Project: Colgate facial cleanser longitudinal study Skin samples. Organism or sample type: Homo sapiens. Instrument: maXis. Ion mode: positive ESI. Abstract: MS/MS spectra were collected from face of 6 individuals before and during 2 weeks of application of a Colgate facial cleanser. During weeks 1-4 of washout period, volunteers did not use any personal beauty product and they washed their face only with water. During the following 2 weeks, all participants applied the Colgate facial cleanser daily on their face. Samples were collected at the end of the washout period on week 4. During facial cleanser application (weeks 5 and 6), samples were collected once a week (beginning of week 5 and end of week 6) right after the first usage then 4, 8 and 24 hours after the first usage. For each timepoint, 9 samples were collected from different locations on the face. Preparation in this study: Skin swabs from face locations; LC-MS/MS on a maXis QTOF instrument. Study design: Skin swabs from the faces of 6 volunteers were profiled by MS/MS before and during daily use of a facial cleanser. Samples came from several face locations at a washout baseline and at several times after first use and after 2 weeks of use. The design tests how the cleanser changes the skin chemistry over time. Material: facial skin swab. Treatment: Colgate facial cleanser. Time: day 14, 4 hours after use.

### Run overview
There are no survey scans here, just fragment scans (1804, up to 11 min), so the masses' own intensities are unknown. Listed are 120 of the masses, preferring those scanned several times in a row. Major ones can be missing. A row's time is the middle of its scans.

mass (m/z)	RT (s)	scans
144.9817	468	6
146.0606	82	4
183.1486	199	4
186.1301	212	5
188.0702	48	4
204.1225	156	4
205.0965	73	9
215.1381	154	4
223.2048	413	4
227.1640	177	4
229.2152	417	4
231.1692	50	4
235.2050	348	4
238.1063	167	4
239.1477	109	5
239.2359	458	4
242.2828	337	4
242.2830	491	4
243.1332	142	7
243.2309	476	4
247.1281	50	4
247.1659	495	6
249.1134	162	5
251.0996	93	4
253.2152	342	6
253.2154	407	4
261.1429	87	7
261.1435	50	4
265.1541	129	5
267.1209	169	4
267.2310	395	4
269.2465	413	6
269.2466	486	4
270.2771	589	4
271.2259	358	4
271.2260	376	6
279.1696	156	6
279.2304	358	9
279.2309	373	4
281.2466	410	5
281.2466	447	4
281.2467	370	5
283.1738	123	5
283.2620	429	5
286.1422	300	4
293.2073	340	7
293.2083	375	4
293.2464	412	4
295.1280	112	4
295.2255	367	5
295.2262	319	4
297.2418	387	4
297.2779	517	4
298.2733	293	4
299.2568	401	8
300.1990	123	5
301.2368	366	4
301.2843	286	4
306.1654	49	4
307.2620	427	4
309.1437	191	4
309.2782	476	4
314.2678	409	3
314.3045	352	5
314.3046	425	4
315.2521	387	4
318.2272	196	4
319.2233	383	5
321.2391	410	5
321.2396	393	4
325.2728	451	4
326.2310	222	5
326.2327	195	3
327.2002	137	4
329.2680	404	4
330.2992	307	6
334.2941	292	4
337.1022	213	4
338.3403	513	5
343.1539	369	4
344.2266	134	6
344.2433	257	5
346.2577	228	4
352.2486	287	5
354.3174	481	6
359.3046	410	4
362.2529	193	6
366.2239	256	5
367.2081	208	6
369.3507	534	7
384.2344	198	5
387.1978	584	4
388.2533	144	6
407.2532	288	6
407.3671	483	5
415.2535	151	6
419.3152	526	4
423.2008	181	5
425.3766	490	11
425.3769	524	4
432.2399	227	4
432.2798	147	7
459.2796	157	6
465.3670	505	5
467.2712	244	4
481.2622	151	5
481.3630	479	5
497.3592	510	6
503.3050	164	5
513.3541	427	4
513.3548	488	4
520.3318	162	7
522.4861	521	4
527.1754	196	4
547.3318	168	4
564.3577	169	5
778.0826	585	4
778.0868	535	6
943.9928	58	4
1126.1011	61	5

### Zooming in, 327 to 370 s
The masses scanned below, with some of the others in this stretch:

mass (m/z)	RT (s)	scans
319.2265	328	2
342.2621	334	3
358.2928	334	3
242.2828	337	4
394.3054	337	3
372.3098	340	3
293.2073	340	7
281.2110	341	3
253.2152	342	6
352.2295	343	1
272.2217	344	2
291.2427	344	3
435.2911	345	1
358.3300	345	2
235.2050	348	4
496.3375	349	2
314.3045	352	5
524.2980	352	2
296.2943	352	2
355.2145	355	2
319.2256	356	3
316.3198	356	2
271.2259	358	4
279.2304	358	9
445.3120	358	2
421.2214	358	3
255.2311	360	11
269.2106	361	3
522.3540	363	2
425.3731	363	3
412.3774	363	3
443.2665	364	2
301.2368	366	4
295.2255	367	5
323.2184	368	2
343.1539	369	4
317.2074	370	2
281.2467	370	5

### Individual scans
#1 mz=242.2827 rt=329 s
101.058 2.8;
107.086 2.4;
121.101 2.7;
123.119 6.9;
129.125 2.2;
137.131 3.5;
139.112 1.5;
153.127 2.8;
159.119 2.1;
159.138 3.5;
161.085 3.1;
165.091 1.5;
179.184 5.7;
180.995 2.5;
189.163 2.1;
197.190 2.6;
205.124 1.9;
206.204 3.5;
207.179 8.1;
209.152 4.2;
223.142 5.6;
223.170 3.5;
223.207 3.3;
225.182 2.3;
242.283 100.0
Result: Composition C16H36N+; not identified further. This scan alone may not settle the call.

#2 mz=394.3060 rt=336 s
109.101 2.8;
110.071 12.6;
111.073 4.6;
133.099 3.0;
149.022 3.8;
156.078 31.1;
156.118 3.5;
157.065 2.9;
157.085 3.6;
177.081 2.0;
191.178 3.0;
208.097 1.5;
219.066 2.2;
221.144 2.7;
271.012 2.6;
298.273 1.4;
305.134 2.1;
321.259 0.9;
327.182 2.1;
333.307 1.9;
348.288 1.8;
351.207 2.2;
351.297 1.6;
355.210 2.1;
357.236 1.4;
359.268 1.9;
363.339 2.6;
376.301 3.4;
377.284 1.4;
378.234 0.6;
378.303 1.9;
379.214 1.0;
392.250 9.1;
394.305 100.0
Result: Ion C22H40N3O3+, likely [M+H]+ of C22H39N3O3; structure open. Estimated probability 0.91. Class: Carboxylic acids and derivatives.
Peak formulas, by exact mass:
  394.305 = C22H40N3O3+ precursor
  359.268 = C22H35N2O2+ (loss of H2O + NH3)
  351.297 = C21H39N2O2+ (loss of HNCO)
  298.273 = C18H36NO2+ (loss of C4H4N2O)
  208.097 = C11H14NO3+ (loss of C11H26N2)
  191.178 = C14H23+
  157.085 = C8H13O3+
  157.065 = C11H9O+
  110.071 = C5H8N3+
  109.101 = C8H13+
Structure candidates for C22H39N3O3 [M+H]+, most likely first:
  C16:0 N-Acyl Histidine, CCCCCCCCCCCCCCCC(=O)NC(Cc1cnc[nH]1)C(=O)O 19%
  other 81%

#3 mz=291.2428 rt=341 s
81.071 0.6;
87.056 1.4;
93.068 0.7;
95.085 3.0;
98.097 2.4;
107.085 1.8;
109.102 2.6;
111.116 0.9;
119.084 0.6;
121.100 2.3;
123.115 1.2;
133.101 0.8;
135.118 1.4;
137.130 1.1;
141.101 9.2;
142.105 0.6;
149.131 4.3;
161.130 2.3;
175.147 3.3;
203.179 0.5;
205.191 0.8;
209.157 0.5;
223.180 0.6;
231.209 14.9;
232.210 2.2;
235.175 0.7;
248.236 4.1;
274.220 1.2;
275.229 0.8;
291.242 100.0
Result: Ion C18H31N2O+, likely [M+H]+ of C18H30N2O; structure open. Estimated probability 0.80.
Peak formulas, by exact mass:
  291.242 = C18H31N2O+ precursor
  248.236 = C17H30N+ (loss of HNCO)
  231.209 = C17H27+ (loss of CH4N2O)
  223.180 = C13H23N2O+ (loss of C5H8)
  175.147 = C13H19+ (loss of C5H12N2O)
  149.131 = C11H17+ (loss of C7H14N2O)
  141.101 = C7H13N2O+ (loss of C11H18)
  133.101 = C10H13+ (loss of C8H18N2O)
  123.115 = C9H15+ (loss of C9H16N2O)
  121.100 = C9H13+ (loss of C9H18N2O)
  111.116 = C8H15+ (loss of C10H16N2O)
  109.102 = C8H13+ (loss of C10H18N2O)
  107.085 = C8H11+ (loss of C10H20N2O)
  98.097 = C6H12N+ (loss of C12H19NO)
  95.085 = C7H11+ (loss of C11H20N2O)
  93.068 = C7H9+ (loss of C11H22N2O)
  87.056 = C3H7N2O+

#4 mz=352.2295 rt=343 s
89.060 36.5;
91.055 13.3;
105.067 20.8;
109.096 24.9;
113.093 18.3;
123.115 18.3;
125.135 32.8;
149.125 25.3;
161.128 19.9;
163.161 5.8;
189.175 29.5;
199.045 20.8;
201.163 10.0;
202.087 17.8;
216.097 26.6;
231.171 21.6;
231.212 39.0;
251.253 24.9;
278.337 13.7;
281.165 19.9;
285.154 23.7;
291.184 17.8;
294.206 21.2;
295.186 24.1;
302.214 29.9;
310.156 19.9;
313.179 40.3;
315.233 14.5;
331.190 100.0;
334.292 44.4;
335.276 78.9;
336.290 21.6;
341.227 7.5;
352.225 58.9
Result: Fragments with one fitting formula: 91.055 C7H7+, 89.060 C4H9O2+. Often a marker: 89.060 (polyethylene glycol unit); isomers are possible.

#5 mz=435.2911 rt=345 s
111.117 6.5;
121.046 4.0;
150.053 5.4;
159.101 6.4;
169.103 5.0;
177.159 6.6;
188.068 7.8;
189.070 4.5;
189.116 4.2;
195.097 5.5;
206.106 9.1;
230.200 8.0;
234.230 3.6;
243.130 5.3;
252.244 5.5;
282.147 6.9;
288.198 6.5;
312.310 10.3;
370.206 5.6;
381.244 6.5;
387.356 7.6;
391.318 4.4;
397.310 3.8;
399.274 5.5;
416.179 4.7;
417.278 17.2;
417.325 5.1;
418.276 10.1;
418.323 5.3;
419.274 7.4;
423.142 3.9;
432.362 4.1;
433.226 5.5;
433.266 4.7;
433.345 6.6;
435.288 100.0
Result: Mass differences fit H2O to 417.278. Fragments with one fitting formula: 111.117 C8H15+.

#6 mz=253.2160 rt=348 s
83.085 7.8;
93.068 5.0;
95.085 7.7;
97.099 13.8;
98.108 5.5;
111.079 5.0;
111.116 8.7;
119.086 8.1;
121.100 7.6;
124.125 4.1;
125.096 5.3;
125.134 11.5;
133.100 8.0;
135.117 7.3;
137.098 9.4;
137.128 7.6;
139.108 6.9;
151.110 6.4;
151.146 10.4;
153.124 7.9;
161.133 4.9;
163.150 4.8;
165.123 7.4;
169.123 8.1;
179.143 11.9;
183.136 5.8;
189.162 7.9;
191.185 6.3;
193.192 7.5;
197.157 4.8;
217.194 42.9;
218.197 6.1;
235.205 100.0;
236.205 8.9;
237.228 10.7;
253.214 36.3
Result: Composition C16H29O2+; not identified further. Estimated probability 0.99.
Peak formulas, by exact mass:
  253.214 = C16H29O2+ precursor
  235.205 = C16H27O+ (loss of H2O)
  217.194 = C16H25+ (loss of 2 H2O)
  189.162 = C14H21+
  183.136 = C11H19O2+ (loss of C5H10)
  179.143 = C12H19O+ (loss of C4H10O)
  169.123 = C10H17O2+ (loss of C6H12)
  151.110 = C10H15O+ (loss of C6H14O)
  135.117 = C10H15+ (loss of C6H14O2)
  133.100 = C10H13+
  125.096 = C8H13O+ (loss of C8H16O)
  121.100 = C9H13+ (loss of C7H16O2)
  119.086 = C9H11+
  111.116 = C8H15+ (loss of C8H14O2)
  111.079 = C7H11O+ (loss of C9H18O)
  95.085 = C7H11+ (loss of C9H18O2)
  83.085 = C6H11+ (loss of C10H18O2)

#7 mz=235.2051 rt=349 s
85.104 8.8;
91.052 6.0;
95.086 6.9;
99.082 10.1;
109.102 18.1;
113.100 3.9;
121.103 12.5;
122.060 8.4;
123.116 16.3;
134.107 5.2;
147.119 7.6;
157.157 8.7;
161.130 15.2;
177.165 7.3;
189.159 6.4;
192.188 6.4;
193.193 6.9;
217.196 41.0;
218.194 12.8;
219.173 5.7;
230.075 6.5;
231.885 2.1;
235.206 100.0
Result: Composition C16H27O+; not identified further. Estimated probability 0.96.
Peak formulas, by exact mass:
  235.206 = C16H27O+ precursor
  219.173 = C15H23O+ (loss of CH4)
  217.196 = C16H25+ (loss of H2O)
  193.193 = C14H25+ (loss of C2H2O)
  177.165 = C13H21+ (loss of C3H6O)
  157.157 = C10H21O+ (loss of C6H6)
  123.116 = C9H15+ (loss of C7H12O)
  109.102 = C8H13+ (loss of C8H14O)
  95.086 = C7H11+ (loss of C9H16O)
Structure candidates for C16H26O [M+H]+, most likely first:
  CC1=CCC(C2=CC(C)C(C)(O)CC2)C1(C)C 14%
  CC1=CCC(C2=CCCC(C(C)O)C2)C1(C)C 7%
  CC(=O)C1(C)CC=C(CCC=C(C)C)CC1C 7%
  other 72%

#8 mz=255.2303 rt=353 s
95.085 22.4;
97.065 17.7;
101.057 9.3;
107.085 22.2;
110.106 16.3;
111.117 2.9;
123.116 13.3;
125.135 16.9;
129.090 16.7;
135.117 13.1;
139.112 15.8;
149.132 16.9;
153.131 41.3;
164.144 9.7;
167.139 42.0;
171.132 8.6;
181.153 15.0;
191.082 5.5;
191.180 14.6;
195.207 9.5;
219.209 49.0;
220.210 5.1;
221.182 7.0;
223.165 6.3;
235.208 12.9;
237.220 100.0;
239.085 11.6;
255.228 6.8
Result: Ion C16H31O2+, likely [M+H]+ of C16H30O2; structure open. Estimated probability 0.90.
Peak formulas, by exact mass:
  237.220 = C16H29O+ (loss of H2O)
  219.209 = C16H27+ (loss of 2 H2O)
  191.180 = C14H23+
  139.112 = C9H15O+ (loss of C7H16O)
  135.117 = C10H15+
  129.090 = C7H13O2+ (loss of C9H18)
  123.116 = C9H15+ (loss of C7H16O2)
  107.085 = C8H11+
  97.065 = C6H9O+ (loss of C10H22O)
  95.085 = C7H11+ (loss of C9H20O2)

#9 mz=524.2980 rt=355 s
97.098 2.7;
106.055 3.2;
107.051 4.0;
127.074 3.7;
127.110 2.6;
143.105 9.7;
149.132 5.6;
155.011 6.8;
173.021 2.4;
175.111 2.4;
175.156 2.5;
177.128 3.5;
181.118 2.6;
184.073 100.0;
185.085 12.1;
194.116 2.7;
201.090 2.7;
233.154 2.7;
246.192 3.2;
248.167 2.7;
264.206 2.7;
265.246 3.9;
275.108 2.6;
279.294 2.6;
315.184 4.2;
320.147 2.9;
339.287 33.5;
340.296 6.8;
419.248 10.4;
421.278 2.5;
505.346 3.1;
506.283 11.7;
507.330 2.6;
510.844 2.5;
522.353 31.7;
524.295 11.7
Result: A weak lead: LPS 18:1, C24H46NO9P, [M+H]+. Estimated probability 0.58.
Peak formulas, by exact mass:
  524.295 = C24H47NO9P+ precursor
  506.283 = C24H45NO8P+ (loss of H2O)
  339.287 = C21H39O3+ (loss of C3H8NO6P)
  184.073 = C5H15NO4P+
  149.132 = C11H17+

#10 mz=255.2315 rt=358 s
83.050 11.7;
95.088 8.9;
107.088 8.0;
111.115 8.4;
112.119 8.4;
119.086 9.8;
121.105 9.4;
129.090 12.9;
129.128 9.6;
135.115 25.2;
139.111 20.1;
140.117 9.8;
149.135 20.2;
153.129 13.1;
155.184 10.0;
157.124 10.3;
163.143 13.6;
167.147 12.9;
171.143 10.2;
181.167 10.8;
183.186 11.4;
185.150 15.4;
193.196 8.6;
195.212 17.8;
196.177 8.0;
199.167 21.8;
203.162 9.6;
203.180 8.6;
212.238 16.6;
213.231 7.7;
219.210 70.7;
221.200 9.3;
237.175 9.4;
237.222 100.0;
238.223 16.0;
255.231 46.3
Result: Composition C16H31O2+; not identified further. Estimated probability 1.00.
Peak formulas, by exact mass:
  255.231 = C16H31O2+ precursor
  237.222 = C16H29O+ (loss of H2O)
  219.210 = C16H27+ (loss of 2 H2O)
  203.180 = C15H23+
  195.212 = C14H27+ (loss of C2H4O2)
  193.196 = C14H25+ (loss of C2H6O2)
  139.111 = C9H15O+ (loss of C7H16O)
  135.115 = C10H15+
  129.128 = C8H17O+ (loss of C8H14O)
  129.090 = C7H13O2+ (loss of C9H18)
  119.086 = C9H11+
  83.050 = C5H7O+ (loss of C11H24O)

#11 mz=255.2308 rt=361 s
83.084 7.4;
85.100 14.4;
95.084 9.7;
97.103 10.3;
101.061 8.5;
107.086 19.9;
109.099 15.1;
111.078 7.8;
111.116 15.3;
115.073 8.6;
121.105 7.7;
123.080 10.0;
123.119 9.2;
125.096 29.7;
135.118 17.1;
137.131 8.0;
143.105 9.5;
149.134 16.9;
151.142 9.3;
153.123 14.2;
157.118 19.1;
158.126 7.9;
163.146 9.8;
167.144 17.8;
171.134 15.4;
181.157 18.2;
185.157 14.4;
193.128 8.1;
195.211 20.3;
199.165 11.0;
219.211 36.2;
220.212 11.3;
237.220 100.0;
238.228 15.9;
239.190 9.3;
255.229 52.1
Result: Composition C16H31O2+; not identified further. Estimated probability 1.00.
Peak formulas, by exact mass:
  255.229 = C16H31O2+ precursor
  237.220 = C16H29O+ (loss of H2O)
  219.211 = C16H27+ (loss of 2 H2O)
  195.211 = C14H27+ (loss of C2H4O2)
  181.157 = C12H21O+ (loss of C4H10O)
  137.131 = C10H17+ (loss of C6H14O2)
  125.096 = C8H13O+ (loss of C8H18O)
  123.080 = C8H11O+
  111.116 = C8H15+ (loss of C8H16O2)
  107.086 = C8H11+
  101.061 = C5H9O2+ (loss of C11H22)
  95.084 = C7H11+ (loss of C9H20O2)
  85.100 = C6H13+ (loss of C10H18O2)
  83.084 = C6H11+ (loss of C10H20O2)

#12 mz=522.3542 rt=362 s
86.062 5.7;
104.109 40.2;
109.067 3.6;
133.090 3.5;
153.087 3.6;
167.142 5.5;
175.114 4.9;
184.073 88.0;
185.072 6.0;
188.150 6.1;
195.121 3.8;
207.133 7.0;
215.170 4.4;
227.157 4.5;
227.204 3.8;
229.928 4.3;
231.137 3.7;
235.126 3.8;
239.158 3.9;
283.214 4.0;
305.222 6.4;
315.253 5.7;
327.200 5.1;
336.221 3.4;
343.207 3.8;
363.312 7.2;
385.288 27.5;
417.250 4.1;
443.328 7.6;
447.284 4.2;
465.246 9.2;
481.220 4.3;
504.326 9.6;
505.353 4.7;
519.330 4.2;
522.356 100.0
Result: Composition C26H53NO7P+; not identified further. Estimated probability 0.99. Class: Glycerophospholipids.
Peak formulas, by exact mass:
  522.356 = C26H53NO7P+ precursor
  447.284 = C23H44O6P+ (loss of C3H9NO)
  443.328 = C25H48O4P+ (loss of CH5NO3)
  315.253 = C18H35O4+
  305.222 = C16H34O3P+
  231.137 = C15H19O2+
  184.073 = C5H15NO4P+
  167.142 = C11H19O+

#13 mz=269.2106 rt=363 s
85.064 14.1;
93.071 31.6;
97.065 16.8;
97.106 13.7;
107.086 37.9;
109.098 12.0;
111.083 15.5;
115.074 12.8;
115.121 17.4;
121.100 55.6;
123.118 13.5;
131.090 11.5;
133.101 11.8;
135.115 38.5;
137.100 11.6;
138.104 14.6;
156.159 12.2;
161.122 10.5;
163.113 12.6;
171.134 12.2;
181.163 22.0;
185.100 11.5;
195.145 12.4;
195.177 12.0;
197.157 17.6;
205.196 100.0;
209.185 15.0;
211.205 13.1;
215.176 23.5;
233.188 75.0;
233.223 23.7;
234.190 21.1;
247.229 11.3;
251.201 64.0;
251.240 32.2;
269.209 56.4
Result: Composition C16H29O3+; not identified further. Estimated probability 0.98.
Peak formulas, by exact mass:
  269.209 = C16H29O3+ precursor
  251.201 = C16H27O2+ (loss of H2O)
  233.188 = C16H25O+ (loss of 2 H2O)
  211.205 = C14H27O+ (loss of C2H2O2)
  205.196 = C15H25+ (loss of CH2O2 + H2O)
  133.101 = C10H13+
  123.118 = C9H15+ (loss of C7H14O3)
  121.100 = C9H13+ (loss of C7H16O3)
  115.074 = C6H11O2+ (loss of C10H18O)
  107.086 = C8H11+ (loss of C8H18O3)
  97.065 = C6H9O+ (loss of C10H20O2)
  93.071 = C7H9+ (loss of C9H20O3)
  85.064 = C5H9O+ (loss of C11H20O2)

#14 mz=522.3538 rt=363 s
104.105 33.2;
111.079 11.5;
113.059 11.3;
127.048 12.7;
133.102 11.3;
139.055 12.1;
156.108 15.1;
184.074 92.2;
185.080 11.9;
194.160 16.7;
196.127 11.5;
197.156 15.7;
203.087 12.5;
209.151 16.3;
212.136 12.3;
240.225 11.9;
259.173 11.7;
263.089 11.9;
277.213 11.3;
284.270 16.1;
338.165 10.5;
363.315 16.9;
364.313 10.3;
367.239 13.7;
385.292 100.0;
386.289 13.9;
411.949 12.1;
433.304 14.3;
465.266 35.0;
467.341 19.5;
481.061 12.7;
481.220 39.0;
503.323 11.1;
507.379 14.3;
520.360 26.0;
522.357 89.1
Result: LPC 18:1, C26H52NO7P, [M+H]+; lysophosphatidylcholine by its class-specific fragments.
Peak formulas, by exact mass:
  522.357 = C26H53NO7P+ precursor
  433.304 = C23H46O5P+ (loss of C3H7NO2)
  277.213 = C18H29O2+
  133.102 = C10H13+
  113.059 = C6H9O2+
  111.079 = C7H11O+

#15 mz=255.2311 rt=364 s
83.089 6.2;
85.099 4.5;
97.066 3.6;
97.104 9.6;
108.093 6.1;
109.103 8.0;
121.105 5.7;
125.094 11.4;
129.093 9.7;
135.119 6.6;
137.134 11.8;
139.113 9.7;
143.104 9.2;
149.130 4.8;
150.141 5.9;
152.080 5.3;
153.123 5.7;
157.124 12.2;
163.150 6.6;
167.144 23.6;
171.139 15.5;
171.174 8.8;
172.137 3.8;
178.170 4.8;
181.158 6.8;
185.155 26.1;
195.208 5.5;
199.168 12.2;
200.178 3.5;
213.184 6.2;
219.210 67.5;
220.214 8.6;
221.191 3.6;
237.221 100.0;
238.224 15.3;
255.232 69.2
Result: Composition C16H31O2+; not identified further. Estimated probability 1.00. Class: Lactones.
Peak formulas, by exact mass:
  255.232 = C16H31O2+ precursor
  237.221 = C16H29O+ (loss of H2O)
  219.210 = C16H27+ (loss of 2 H2O)
  213.184 = C13H25O2+ (loss of C3H6)
  199.168 = C12H23O2+ (loss of C4H8)
  181.158 = C12H21O+ (loss of C4H10O)
  171.174 = C11H23O+ (loss of C5H8O)
  167.144 = C11H19O+ (loss of C5H12O)

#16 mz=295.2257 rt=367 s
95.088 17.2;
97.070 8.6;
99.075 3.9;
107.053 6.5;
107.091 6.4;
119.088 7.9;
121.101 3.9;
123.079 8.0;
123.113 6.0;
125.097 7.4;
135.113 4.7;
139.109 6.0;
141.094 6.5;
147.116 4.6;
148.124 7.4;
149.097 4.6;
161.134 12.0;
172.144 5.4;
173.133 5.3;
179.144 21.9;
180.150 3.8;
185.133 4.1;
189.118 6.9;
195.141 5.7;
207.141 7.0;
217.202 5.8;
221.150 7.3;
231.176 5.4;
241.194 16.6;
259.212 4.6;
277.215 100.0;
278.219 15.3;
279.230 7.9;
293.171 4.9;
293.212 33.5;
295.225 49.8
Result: Composition C18H31O3+; not identified further. Estimated probability 1.00. Class: Fatty Acyls.
Peak formulas, by exact mass:
  295.225 = C18H31O3+ precursor
  277.215 = C18H29O2+ (loss of H2O)
  241.194 = C18H25+ (loss of 3 H2O)
  149.097 = C10H13O+ (loss of C8H18O2)
  147.116 = C11H15+ (loss of C7H16O3)
  123.079 = C8H11O+ (loss of C10H20O2)

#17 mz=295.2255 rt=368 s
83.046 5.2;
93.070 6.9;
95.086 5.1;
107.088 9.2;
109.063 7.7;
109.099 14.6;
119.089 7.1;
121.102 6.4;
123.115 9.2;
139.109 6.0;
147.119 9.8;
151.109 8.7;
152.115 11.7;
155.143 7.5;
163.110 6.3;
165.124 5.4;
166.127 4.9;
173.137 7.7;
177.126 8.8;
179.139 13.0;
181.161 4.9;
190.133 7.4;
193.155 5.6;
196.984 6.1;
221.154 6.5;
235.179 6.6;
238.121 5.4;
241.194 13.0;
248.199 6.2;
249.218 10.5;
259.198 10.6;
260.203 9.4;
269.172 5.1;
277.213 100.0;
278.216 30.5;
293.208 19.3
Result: Composition C18H31O3+; not identified further. Estimated probability 1.00.
Peak formulas, by exact mass:
  277.213 = C18H29O2+ (loss of H2O)
  241.194 = C18H25+ (loss of 3 H2O)
  221.154 = C14H21O2+ (loss of C4H10O)
  177.126 = C12H17O+ (loss of C6H14O2)
  155.143 = C10H19O+ (loss of C8H12O2)
  123.115 = C9H15+ (loss of C9H16O3)
  121.102 = C9H13+ (loss of C9H18O3)
  95.086 = C7H11+
  93.070 = C7H9+

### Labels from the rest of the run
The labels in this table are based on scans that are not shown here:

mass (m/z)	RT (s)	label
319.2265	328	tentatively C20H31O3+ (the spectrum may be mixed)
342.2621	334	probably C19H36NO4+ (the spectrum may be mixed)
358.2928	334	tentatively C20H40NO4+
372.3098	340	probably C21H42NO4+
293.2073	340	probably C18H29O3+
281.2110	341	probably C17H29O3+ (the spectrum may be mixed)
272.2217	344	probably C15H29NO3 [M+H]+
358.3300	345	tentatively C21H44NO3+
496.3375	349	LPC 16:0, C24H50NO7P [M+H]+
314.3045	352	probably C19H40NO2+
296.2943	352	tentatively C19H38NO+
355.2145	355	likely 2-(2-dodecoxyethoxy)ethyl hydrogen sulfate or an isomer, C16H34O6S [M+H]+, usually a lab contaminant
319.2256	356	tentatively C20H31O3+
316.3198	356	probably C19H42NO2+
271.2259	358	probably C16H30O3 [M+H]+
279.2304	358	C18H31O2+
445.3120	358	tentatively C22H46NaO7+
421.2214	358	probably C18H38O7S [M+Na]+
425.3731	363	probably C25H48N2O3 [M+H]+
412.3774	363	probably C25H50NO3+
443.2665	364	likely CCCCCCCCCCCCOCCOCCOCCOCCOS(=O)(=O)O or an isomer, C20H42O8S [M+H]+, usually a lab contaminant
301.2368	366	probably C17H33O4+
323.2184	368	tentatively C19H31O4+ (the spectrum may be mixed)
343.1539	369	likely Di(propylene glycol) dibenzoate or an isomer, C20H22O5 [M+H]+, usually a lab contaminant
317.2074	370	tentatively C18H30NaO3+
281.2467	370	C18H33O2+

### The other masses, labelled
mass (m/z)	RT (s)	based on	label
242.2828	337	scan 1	probably C16H36N+
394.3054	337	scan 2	probably C22H39N3O3 [M+H]+
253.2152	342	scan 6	C16H29O2+
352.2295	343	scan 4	unassigned
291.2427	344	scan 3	probably C18H30N2O [M+H]+
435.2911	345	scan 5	unassigned
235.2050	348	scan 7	C16H27O+
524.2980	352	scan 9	tentatively LPS 18:1, C24H46NO9P [M+H]+
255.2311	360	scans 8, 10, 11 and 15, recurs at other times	probably C16H30O2 [M+H]+ (perhaps background, or a peak's tail)
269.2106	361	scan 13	C16H29O3+
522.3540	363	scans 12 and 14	LPC 18:1, C26H52NO7P [M+H]+
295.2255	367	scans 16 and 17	C18H31O3+